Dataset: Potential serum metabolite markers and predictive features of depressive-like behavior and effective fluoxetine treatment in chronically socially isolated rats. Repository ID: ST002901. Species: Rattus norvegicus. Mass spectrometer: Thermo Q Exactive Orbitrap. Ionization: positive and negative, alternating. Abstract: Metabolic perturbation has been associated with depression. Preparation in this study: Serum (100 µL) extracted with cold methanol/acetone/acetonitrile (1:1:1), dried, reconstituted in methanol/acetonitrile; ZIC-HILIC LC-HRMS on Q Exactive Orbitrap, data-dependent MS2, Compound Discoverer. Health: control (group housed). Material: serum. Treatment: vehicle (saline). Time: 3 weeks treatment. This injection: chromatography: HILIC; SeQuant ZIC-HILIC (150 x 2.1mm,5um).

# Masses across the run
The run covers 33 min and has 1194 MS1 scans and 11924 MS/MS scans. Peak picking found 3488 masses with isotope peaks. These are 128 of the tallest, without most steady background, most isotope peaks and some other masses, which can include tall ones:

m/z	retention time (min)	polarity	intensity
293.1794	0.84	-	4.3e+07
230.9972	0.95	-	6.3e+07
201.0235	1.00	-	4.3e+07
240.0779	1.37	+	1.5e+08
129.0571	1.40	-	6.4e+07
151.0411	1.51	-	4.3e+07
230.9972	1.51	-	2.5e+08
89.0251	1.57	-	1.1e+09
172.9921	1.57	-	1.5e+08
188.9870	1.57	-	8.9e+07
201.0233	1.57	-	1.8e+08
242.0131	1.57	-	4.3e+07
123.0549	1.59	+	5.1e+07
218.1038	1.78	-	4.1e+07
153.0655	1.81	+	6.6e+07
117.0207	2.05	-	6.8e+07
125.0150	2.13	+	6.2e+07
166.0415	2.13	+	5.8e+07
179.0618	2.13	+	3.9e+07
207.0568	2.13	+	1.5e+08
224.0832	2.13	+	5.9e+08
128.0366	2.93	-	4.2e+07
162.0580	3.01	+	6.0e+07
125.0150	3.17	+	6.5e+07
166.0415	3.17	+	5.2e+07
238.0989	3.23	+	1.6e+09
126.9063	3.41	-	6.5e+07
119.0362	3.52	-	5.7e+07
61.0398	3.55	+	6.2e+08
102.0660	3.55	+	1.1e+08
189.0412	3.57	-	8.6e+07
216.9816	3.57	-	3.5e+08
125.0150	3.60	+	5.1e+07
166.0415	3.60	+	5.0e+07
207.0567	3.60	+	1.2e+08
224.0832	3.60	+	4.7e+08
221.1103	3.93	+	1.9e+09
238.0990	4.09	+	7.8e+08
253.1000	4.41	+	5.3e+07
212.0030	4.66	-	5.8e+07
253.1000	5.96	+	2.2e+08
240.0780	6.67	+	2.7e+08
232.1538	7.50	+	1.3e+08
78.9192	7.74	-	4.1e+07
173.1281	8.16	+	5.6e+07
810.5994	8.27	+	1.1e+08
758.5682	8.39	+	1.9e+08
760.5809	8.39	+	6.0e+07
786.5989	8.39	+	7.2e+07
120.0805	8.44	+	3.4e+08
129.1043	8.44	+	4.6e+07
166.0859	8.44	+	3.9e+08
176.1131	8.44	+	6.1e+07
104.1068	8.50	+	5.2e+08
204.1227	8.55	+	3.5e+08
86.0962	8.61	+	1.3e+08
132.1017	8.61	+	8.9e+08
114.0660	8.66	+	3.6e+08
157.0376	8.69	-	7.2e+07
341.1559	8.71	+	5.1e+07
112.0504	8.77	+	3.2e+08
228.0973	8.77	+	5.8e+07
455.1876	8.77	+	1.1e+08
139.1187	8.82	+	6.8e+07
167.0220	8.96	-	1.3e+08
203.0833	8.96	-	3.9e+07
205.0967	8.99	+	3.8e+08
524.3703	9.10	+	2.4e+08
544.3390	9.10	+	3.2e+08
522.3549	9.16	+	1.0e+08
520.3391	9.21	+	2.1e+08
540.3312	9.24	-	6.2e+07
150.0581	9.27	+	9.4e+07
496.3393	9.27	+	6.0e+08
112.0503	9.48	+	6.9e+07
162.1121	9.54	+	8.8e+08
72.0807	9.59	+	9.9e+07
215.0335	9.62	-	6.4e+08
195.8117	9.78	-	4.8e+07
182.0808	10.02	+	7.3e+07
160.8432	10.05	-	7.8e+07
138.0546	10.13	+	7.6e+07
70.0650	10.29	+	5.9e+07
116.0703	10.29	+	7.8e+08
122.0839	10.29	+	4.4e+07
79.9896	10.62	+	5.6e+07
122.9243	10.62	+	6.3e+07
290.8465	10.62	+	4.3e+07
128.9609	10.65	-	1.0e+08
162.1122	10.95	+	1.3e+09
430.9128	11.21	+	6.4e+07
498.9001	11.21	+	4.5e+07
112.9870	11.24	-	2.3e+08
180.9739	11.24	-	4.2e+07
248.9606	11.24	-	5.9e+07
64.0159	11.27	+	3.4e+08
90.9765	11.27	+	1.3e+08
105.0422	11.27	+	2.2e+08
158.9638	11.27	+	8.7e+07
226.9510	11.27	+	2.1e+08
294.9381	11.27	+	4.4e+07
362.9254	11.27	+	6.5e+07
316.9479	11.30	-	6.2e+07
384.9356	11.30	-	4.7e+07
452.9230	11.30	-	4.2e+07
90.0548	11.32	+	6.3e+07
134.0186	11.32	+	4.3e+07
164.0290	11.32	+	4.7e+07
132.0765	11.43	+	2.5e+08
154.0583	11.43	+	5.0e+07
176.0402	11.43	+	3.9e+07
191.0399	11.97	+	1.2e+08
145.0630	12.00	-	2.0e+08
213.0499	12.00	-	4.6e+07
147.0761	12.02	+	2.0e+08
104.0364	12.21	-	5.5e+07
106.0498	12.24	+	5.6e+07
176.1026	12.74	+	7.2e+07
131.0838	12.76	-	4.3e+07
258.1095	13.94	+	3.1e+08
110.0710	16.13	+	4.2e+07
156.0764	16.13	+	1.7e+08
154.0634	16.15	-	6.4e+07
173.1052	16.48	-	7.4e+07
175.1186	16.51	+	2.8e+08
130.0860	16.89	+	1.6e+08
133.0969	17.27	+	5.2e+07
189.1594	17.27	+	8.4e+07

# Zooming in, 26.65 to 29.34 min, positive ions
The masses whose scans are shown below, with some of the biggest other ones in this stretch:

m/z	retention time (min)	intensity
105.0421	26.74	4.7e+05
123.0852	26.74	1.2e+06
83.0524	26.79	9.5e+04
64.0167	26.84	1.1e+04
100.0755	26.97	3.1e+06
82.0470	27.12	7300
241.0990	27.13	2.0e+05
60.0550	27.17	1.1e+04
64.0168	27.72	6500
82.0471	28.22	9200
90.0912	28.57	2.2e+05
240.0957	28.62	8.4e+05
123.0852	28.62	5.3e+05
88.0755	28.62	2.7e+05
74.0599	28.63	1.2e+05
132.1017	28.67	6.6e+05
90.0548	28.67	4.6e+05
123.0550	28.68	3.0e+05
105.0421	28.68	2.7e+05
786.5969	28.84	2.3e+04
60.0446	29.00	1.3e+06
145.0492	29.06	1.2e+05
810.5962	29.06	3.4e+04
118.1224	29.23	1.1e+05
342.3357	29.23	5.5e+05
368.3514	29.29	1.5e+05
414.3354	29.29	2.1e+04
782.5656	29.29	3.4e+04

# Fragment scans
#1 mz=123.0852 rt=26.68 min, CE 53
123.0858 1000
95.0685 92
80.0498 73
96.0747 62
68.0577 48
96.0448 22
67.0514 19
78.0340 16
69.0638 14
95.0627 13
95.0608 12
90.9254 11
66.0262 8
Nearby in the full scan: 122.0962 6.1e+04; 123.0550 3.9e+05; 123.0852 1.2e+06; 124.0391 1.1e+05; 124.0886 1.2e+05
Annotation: Precursor loses HCN to 96.0747.

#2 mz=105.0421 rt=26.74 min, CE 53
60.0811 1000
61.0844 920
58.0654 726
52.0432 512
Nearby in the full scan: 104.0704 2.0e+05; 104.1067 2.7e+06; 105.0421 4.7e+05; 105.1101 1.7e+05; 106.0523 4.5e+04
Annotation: Best ion formula, uncertain: C4H6N2Na+. This ion alone may not settle the call.

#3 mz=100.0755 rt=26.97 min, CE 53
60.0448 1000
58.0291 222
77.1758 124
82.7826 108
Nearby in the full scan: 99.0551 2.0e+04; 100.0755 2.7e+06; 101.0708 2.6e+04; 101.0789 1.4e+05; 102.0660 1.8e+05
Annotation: Ion formula C5H10NO+; adduct and structure open. (p = 0.99).
Peak assignments:
58.0291: C2H4NO+ (C3H6 lost)
60.0448: C2H6NO+ (C3H4 lost)

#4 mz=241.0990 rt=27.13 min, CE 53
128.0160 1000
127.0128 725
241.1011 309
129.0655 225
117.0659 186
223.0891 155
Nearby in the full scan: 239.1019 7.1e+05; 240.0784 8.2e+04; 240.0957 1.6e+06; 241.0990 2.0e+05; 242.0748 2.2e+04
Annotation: Precursor loses H2O to 223.0891.

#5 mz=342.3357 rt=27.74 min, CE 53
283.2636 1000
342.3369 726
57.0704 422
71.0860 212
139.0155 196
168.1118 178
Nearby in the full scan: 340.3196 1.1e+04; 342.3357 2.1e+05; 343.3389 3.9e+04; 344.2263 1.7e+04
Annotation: Ion formula C21H44NO2+; adduct and structure open. (p = 0.98).
Peak assignments:
57.0704: C4H9+
71.0860: C5H11+
283.2636: C18H35O2+ (C3H9N lost)
342.3369: C21H44NO2+ (precursor)
Candidates, with the chance of each:
hexadecanoylcholine, CCCCCCCCCCCCCCCC(=O)OCC[N+](C)(C)C as [M]+ 0.38
octadecyl 3-aminopropanoate, CCCCCCCCCCCCCCCCCCOC(=O)CCN as [M+H]+ 0.04
something else 0.58

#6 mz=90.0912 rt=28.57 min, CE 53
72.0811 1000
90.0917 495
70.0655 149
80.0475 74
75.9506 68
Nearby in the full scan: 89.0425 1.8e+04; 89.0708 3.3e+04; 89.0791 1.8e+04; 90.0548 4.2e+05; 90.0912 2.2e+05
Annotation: C4H12NO+; most likely C4H11NO as [M+H]+. No structure assigned. (p = 0.90).
Peak assignments:
72.0811: C4H10N+ (H2O lost)
90.0917: C4H12NO+ (precursor)
Candidates for C4H11NO [M+H]+, with the chance of each:
Dimethylethanolamine, CN(C)CCO 0.41
2-(ethylamino)ethanol, CCNCCO 0.10
propan-2-yloxymethanamine, CC(C)OCN 0.04
something else 0.45

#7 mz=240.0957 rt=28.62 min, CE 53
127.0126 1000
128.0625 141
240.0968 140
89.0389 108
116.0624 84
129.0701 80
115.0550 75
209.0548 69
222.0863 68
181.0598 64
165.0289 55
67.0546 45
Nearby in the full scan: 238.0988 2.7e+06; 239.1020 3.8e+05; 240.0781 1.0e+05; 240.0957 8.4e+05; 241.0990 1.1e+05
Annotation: Ion formula C13H17ClNO+; adduct and structure open. The selected precursor is its M+2 isotope peak.

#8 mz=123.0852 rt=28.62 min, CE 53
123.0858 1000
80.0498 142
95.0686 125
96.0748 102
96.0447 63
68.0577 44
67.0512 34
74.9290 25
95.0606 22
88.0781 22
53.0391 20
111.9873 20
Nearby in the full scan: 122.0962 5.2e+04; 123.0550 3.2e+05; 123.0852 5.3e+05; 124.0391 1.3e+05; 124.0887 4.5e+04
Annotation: Precursor loses HCN to 96.0748.

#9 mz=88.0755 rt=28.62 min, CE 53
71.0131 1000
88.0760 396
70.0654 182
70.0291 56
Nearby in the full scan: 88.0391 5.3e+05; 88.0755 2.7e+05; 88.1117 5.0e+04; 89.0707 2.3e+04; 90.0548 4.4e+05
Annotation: C4H10NO+; most likely C4H9NO as [M+H]+. No structure assigned. Some main peaks are unassigned, so the spectrum may be mixed. The spectrum may be mixed.

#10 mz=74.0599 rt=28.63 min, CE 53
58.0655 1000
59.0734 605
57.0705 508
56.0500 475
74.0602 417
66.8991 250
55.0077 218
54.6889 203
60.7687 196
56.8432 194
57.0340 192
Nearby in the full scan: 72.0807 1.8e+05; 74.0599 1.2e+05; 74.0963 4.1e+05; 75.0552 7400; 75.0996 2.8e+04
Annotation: C3H8NO+; most likely C3H7NO as [M+H]+. No structure assigned. The spectrum may be mixed.

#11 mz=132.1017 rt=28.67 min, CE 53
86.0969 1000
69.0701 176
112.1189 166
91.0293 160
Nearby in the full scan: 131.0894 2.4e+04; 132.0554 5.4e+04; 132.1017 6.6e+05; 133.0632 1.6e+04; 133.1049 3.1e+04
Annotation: C6H14NO2+; most likely C6H13NO2 as [M+H]+. No structure assigned. (p = 0.88).
Peak assignments:
69.0701: C5H9+ (CH5NO2 lost)
86.0969: C5H12N+ (CH2O2 lost)

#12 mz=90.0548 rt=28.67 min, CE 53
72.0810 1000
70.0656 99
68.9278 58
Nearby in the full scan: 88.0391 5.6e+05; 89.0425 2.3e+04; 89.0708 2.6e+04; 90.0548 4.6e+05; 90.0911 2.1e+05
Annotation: Ion formula C3H8NO2+; adduct and structure open. Some main peaks are unassigned, so the spectrum may be mixed.

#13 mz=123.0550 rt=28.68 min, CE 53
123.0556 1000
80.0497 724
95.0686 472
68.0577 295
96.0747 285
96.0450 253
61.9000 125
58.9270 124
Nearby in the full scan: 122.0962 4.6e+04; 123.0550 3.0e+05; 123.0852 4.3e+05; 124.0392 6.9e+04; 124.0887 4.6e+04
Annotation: Best structure, with high confidence: Nicotinamide, NC(=O)c1cccnc1 (C6H6N2O, [M+H]+). The spectrum may be mixed.

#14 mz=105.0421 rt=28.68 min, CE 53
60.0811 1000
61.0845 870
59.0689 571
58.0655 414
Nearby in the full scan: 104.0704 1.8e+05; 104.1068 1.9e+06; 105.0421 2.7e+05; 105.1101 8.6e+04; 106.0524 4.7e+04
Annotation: Ion formula C4H6N2Na+; adduct and structure open. This ion alone may not settle the call.

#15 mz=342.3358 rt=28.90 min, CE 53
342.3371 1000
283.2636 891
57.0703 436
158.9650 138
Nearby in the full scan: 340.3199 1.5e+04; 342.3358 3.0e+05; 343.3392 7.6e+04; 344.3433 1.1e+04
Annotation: Ion formula C21H44NO2+; adduct and structure open. (p = 0.98).
Peak assignments:
57.0703: C4H9+
283.2636: C18H35O2+ (C3H9N lost)
342.3371: C21H44NO2+ (precursor)

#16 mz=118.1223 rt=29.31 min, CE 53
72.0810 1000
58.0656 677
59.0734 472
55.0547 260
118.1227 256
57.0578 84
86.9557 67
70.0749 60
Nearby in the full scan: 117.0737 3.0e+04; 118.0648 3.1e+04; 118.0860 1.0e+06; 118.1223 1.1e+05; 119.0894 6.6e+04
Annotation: Ion formula C6H16NO+; adduct and structure open. (p = 1.00). Class: Organonitrogen compounds.
Peak assignments:
55.0547: C4H7+
58.0656: C3H8N+ (C3H8O lost)
72.0810: C4H10N+ (C2H6O lost)
118.1227: C6H16NO+ (precursor)
Candidates for C6H16NO [M]+, with the chance of each:
2-methylcholine, CC(O)C[N+](C)(C)C 0.10
something else 0.90

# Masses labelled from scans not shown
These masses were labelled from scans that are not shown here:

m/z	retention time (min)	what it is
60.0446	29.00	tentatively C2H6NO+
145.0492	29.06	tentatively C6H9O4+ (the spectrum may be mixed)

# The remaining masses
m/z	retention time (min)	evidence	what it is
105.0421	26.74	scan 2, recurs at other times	tentatively C4H6N2Na+ (perhaps background, or a peak's tail)
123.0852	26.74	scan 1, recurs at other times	unknown (perhaps background, or a peak's tail)
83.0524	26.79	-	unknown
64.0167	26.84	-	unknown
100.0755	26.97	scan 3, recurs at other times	C5H10NO+ (perhaps background, or a peak's tail)
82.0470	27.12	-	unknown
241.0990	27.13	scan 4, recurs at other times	unknown (perhaps background, or a peak's tail)
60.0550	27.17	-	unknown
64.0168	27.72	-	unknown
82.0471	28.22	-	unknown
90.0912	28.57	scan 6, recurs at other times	probably C4H11NO [M+H]+ (perhaps background, or a peak's tail)
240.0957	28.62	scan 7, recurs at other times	perhaps an isotope peak of C13H17ClNO+ (perhaps background, or a peak's tail)
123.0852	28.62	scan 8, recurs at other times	unknown (perhaps background, or a peak's tail)
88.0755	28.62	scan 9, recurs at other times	probably C4H9NO [M+H]+ (the spectrum may be mixed) (perhaps background, or a peak's tail)
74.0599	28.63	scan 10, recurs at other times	probably C3H7NO [M+H]+ (the spectrum may be mixed) (perhaps background, or a peak's tail)
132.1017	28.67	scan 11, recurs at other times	probably C6H13NO2 [M+H]+ (perhaps background, or a peak's tail)
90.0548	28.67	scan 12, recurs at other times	probably C3H8NO2+ (the spectrum may be mixed) (perhaps background, or a peak's tail)
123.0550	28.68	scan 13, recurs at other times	likely Nicotinamide, C6H6N2O [M+H]+ (the spectrum may be mixed) (perhaps background, or a peak's tail)
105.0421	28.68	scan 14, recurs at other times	probably C4H6N2Na+ (perhaps background, or a peak's tail)
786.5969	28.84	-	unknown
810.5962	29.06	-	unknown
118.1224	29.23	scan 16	C6H16NO+
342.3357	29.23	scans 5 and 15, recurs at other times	C21H44NO2+ (perhaps background, or a peak's tail)
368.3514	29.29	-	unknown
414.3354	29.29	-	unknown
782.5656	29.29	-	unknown